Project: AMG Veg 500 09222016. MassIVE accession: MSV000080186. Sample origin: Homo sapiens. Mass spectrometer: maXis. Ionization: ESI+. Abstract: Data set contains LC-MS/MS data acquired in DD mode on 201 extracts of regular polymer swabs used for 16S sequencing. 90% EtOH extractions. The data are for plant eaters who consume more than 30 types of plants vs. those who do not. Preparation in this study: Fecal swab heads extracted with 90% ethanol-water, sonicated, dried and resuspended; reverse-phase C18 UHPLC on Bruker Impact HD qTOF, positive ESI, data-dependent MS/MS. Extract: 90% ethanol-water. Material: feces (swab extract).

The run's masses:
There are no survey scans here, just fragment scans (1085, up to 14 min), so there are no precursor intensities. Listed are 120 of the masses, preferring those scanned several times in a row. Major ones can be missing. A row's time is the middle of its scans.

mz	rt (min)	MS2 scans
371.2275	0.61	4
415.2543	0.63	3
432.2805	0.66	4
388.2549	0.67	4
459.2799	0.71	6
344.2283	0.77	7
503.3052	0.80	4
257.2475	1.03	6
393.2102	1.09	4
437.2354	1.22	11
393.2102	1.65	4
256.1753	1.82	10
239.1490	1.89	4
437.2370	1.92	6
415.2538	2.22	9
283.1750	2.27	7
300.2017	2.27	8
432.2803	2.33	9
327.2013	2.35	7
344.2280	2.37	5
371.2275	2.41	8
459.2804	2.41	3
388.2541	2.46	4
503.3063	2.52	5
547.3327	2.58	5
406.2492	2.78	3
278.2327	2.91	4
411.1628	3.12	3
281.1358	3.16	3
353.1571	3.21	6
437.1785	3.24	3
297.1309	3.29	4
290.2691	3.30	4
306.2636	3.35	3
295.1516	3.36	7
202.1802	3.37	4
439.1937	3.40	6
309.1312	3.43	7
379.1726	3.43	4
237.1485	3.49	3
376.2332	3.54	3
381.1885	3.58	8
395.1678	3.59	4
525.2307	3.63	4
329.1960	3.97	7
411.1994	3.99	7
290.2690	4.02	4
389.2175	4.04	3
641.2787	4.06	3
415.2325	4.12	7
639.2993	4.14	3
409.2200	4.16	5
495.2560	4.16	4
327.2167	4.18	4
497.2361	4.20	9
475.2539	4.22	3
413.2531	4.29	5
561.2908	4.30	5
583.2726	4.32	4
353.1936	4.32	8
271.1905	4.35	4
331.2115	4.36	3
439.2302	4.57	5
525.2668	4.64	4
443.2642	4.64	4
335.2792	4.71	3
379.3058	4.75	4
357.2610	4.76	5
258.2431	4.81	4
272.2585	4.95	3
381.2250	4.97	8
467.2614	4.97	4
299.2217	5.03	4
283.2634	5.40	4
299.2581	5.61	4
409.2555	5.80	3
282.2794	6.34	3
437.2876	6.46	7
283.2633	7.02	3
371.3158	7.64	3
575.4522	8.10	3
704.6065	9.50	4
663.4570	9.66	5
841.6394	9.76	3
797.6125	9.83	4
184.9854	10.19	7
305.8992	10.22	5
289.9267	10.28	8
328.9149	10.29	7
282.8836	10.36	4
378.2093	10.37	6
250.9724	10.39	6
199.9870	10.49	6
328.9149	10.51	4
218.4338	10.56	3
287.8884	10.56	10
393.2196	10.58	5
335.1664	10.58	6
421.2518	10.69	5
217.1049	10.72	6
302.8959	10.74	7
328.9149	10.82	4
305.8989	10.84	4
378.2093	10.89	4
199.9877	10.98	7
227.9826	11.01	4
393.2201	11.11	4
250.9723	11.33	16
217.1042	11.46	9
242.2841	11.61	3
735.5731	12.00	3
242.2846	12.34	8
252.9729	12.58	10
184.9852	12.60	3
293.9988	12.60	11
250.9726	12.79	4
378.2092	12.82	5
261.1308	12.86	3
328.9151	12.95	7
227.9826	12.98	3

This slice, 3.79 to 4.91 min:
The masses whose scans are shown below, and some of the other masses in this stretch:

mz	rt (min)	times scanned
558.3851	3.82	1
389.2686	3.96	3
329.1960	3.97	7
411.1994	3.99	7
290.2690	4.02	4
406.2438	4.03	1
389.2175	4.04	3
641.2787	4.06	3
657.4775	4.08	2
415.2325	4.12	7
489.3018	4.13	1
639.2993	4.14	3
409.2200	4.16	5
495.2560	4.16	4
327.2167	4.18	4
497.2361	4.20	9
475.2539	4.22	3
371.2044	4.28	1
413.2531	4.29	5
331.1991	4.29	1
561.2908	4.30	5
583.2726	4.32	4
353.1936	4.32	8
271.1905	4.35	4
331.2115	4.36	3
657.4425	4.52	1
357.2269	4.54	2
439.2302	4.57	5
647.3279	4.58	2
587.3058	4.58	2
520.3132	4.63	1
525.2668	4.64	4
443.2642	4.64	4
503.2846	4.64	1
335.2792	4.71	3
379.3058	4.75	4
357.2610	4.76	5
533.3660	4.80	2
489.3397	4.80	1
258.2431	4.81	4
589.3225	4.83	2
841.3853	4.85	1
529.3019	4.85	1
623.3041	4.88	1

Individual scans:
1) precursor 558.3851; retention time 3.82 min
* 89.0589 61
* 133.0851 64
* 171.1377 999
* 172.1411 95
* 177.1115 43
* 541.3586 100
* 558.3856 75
Likely CCCCCCCC(=O)OCCOCCOCCOCCOCCOCCOCCOCCOCCO (C26H52O11, [M+NH4]+).
Candidates for C26H52O11 [M+NH4]+, with the chance of each: CCCCCCCC(=O)OCCOCCOCCOCCOCCOCCOCCOCCOCCO, p=74%; CCCCC(CC)C(=O)OCCOCCOCCOCCOCCOCCOCCOCCOCCO, p=5%; none of these, p=21%
Peak assignments: 89.0589 = C4H9O2+; 133.0851 = C6H13O3+; 171.1377 = C10H19O2+; 177.1115 = C8H17O4+; 558.3856 = C26H56NO11+ (precursor)

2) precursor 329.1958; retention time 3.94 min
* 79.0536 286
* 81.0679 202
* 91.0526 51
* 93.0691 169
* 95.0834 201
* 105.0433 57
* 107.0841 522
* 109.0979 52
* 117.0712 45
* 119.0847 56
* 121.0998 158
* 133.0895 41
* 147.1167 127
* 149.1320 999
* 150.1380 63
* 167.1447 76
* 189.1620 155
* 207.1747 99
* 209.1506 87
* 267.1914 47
Ion C17H29O6+, likely [M+H]+ of C17H28O6; structure open.
Peak assignments: 79.0536 = C6H7+; 93.0691 = C7H9+; 107.0841 = C8H11+; 119.0847 = C9H11+; 121.0998 = C9H13+; 147.1167 = C11H15+ (loss of C6H14O6); 149.1320 = C11H17+ (loss of C6H12O6); 189.1620 = C14H21+ (loss of C3H8O6)

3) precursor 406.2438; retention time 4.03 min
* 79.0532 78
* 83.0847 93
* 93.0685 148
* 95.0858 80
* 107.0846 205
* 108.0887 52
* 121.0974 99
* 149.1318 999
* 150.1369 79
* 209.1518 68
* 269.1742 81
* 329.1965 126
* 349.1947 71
Ion C19H36NO8+, likely [M+NH4]+ of C19H32O8; structure open.
Peak assignments: 79.0532 = C6H7+; 83.0847 = C6H11+; 93.0685 = C7H9+; 95.0858 = C7H11+; 107.0846 = C8H11+; 149.1318 = C11H17+; 209.1518 = C13H21O2+ (loss of C6H15NO6)

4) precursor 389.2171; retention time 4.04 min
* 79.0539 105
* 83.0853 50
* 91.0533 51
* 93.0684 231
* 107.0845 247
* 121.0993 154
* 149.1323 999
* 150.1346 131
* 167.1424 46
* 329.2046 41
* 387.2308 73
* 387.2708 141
Comes out with scan 3, and the two masses fit one molecule, C19H32O8, as [M+NH4]+ there and [M+H]+ here. So this ion is probably C19H33O8+.
Peak assignments: 79.0539 = C6H7+; 83.0853 = C6H11+; 91.0533 = C7H7+; 93.0684 = C7H9+; 107.0845 = C8H11+; 149.1323 = C11H17+; 167.1424 = C11H19O+

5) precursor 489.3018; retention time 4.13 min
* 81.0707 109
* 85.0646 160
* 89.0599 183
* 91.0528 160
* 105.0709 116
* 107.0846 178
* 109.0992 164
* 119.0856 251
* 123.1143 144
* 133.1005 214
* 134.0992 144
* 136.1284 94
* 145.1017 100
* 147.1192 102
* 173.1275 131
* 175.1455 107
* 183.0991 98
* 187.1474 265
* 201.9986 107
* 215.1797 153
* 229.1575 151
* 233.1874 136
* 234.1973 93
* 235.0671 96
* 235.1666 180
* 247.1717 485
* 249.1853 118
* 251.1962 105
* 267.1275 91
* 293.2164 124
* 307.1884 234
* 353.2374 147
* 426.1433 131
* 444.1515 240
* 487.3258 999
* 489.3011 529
Small ions: 173.1275 C8H17N2O2+, 133.1005 C10H13+, 107.0846 C8H11+, 85.0646 C5H9O+.

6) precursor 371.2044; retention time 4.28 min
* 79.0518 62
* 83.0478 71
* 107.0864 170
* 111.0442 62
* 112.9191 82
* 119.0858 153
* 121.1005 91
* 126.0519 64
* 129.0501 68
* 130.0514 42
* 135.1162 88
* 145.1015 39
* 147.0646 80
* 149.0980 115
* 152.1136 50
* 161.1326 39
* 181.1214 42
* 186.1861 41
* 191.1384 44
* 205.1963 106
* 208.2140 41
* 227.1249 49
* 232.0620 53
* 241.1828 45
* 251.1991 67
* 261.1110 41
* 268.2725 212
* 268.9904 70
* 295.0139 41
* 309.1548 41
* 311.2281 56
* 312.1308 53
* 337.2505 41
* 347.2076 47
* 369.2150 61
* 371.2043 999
Small ions: 147.0646 C6H11O4+, 135.1162 C10H15+, 121.1005 C9H13+.

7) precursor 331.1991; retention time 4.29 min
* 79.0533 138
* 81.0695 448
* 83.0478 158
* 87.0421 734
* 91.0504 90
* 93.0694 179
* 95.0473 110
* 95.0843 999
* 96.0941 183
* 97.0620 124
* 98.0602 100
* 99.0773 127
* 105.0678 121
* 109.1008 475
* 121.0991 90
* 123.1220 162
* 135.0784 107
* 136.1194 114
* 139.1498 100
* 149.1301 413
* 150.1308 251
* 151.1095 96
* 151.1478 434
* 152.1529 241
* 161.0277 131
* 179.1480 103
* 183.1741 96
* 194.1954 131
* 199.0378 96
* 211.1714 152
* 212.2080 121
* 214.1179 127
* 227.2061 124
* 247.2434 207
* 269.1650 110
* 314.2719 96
Small ions: 151.1478 C11H19+, 109.1008 C8H13+, 93.0694 C7H9+, 81.0695 C6H9+, 79.0533 C6H7+.

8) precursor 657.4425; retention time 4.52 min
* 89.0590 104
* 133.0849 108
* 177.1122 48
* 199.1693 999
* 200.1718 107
Small ions: 133.0849 C6H13O3+, 89.0590 C4H9O2+.

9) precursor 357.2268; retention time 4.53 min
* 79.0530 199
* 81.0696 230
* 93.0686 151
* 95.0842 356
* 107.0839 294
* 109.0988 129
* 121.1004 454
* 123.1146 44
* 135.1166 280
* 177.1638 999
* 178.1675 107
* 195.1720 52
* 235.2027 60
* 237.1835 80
Ion formula probably C19H33O6+. The call may need more than this one scan.
Peak assignments: 79.0530 = C6H7+; 81.0696 = C6H9+; 93.0686 = C7H9+; 95.0842 = C7H11+; 121.1004 = C9H13+; 135.1166 = C10H15+; 237.1835 = C15H25O2+ (loss of C4H8O4)

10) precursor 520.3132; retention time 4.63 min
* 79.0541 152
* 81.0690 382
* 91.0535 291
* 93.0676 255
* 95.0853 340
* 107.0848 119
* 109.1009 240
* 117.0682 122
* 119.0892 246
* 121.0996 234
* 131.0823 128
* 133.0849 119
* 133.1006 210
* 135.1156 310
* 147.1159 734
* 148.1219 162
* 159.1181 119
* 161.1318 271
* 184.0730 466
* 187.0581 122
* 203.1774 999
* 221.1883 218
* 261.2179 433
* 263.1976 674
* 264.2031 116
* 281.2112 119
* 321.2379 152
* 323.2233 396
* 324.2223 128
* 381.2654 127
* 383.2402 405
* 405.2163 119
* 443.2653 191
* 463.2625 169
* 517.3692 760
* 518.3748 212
Small ions: 161.1318 C12H17+, 147.1159 C11H15+, 135.1156 C10H15+, 133.1006 C10H13+, 133.0849 C6H13O3+, 109.1009 C8H13+, 107.0848 C8H11+, 95.0853 C7H11+, 91.0535 C7H7+, 81.0690 C6H9+, 79.0541 C6H7+. Possible markers: 91.0535 (benzyl or tropylium).

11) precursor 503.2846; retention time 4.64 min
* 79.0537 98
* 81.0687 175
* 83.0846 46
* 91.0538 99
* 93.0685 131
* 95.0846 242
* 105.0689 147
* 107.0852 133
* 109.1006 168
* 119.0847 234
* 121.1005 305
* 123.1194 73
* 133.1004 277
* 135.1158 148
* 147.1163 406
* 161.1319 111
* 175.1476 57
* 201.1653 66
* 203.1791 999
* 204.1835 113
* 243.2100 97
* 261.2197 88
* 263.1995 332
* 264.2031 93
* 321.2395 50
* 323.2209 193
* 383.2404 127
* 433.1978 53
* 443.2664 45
Composition C25H43O10+; not identified further. Another ion of the same compound would help confirm this.
Peak assignments: 79.0537 = C6H7+; 81.0687 = C6H9+; 83.0846 = C6H11+; 91.0538 = C7H7+; 93.0685 = C7H9+; 95.0846 = C7H11+; 105.0689 = C8H9+; 107.0852 = C8H11+; 109.1006 = C8H13+; 119.0847 = C9H11+; 121.1005 = C9H13+; 133.1004 = C10H13+; 135.1158 = C10H15+; 147.1163 = C11H15+; 161.1319 = C12H17+; 175.1476 = C13H19+; 203.1791 = C15H23+; 243.2100 = C18H27+; 261.2197 = C18H29O+; 263.1995 = C17H27O2+; 321.2395 = C20H33O3+ (loss of C5H10O7); 323.2209 = C19H31O4+ (loss of C6H12O6); 383.2404 = C21H35O6+ (loss of C4H8O4)

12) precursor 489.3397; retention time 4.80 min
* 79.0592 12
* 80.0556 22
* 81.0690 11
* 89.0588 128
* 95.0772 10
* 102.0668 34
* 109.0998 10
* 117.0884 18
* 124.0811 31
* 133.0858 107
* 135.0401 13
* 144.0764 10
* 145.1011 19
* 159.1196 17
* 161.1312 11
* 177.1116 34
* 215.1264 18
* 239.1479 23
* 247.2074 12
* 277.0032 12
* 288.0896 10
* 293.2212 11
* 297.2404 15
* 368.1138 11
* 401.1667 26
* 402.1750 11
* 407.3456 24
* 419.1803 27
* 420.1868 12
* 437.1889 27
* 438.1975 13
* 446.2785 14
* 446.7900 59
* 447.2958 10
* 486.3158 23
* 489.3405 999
Small ions: 161.1312 C12H17+, 144.0764 C5H10N3O2+, 89.0588 C4H9O2+, 81.0690 C6H9+. Possible markers: 89.0588 (polyethylene glycol unit).

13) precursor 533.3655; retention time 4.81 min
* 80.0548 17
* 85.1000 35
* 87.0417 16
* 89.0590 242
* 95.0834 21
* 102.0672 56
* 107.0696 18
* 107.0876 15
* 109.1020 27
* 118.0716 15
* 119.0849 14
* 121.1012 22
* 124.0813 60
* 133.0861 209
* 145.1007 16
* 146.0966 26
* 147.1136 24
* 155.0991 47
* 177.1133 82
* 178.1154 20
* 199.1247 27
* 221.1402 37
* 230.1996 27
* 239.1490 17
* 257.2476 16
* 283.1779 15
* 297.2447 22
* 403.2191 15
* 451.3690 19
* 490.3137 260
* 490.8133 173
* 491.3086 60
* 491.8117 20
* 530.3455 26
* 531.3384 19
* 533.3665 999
Small ions: 145.1007 C11H13+, 119.0849 C9H11+, 107.0696 C4H11O3+, 89.0590 C4H9O2+. Possible markers: 89.0590 (polyethylene glycol unit).

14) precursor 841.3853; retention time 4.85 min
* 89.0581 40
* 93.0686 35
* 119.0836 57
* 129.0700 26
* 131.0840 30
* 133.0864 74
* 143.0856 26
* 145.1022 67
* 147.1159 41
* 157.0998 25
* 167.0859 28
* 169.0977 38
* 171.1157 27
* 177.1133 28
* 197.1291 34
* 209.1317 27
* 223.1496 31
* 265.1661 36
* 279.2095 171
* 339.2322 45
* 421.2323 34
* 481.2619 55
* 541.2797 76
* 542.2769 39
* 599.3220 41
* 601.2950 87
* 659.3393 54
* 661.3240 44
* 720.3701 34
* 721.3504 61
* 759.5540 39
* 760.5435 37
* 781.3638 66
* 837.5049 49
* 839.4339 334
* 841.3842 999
Small ions: 171.1157 C13H15+, 157.0998 C12H13+, 147.1159 C11H15+.

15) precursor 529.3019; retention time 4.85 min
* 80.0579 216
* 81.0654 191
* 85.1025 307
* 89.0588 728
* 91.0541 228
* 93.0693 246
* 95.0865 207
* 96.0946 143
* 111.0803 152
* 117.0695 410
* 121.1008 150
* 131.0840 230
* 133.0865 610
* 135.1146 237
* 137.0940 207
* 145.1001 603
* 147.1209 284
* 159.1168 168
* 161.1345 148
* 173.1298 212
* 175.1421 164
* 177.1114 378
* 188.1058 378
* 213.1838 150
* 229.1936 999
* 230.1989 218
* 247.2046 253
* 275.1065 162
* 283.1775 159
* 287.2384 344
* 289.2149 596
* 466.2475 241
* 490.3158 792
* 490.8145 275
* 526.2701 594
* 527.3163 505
Ion formula probably C27H45O10+. This scan alone may not settle the call.

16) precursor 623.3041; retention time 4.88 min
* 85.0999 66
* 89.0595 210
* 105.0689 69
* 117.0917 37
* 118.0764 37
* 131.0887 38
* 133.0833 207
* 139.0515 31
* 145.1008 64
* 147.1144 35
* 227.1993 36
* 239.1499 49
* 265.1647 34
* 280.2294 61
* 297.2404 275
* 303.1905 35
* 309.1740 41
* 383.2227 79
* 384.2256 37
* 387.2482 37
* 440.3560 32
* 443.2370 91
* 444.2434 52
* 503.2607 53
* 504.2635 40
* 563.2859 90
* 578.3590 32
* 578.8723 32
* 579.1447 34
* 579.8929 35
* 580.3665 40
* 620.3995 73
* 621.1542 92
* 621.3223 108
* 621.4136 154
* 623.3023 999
Neutral losses: C6H12O6 to 443.2370. Small ions: 145.1008 C11H13+, 105.0689 C8H9+, 89.0595 C4H9O2+. Possible markers: 89.0595 (polyethylene glycol unit).

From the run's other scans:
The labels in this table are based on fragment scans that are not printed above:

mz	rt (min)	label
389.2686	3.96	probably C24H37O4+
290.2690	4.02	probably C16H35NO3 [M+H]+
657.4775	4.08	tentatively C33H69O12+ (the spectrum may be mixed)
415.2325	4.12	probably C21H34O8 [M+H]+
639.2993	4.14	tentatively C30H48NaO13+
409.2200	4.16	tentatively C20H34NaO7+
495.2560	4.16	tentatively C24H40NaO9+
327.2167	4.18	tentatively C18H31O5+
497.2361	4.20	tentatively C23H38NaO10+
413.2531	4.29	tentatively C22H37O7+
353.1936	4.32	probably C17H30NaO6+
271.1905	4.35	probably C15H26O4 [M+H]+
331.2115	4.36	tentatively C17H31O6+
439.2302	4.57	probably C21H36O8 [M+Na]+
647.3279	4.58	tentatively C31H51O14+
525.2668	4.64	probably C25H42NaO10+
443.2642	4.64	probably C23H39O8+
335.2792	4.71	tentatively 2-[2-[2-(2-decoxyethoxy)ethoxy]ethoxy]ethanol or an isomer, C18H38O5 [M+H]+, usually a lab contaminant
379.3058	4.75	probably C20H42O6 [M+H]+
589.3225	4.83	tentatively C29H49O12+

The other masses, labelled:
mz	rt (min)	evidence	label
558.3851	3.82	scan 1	likely CCCCCCCC(=O)OCCOCCOCCOCCOCCOCCOCCOCCOCCO, C26H52O11 [M+NH4]+, usually a lab contaminant
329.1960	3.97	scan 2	probably C17H28O6 [M+H]+
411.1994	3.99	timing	probably [M+Na]+ of the molecule that gives 389.2175 (C19H32O8)
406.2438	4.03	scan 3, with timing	probably [M+NH4]+ of the molecule that gives 389.2175 (C19H32O8)
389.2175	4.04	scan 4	probably C19H32O8 [M+H]+
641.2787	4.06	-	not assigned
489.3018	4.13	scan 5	not assigned
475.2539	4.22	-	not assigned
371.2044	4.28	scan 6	not assigned
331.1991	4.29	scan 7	not assigned
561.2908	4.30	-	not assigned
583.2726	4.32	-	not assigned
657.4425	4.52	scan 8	not assigned
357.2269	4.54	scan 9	tentatively C19H33O6+
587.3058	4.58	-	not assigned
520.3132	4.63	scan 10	not assigned
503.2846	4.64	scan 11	probably C25H43O10+
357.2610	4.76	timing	probably [M+Na]+ of the molecule that gives 335.2792 (C18H38O5), usually a lab contaminant
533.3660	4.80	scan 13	not assigned
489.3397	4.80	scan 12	not assigned
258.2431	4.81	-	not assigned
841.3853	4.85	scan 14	not assigned
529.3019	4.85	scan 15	tentatively C27H45O10+
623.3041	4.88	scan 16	not assigned

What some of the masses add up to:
- At 4.04 min, 3 masses probably come from one molecule, C19H32O8: 389.2175 [M+H]+, 411.1994 [M+Na]+ and 406.2438 [M+NH4]+.
- At 4.71 min, 2 masses probably come from one molecule, tentatively 2-[2-[2-(2-decoxyethoxy)ethoxy]ethoxy]ethanol or an isomer (C18H38O5), usually a lab contaminant: 335.2792 [M+H]+ and 357.2610 [M+Na]+.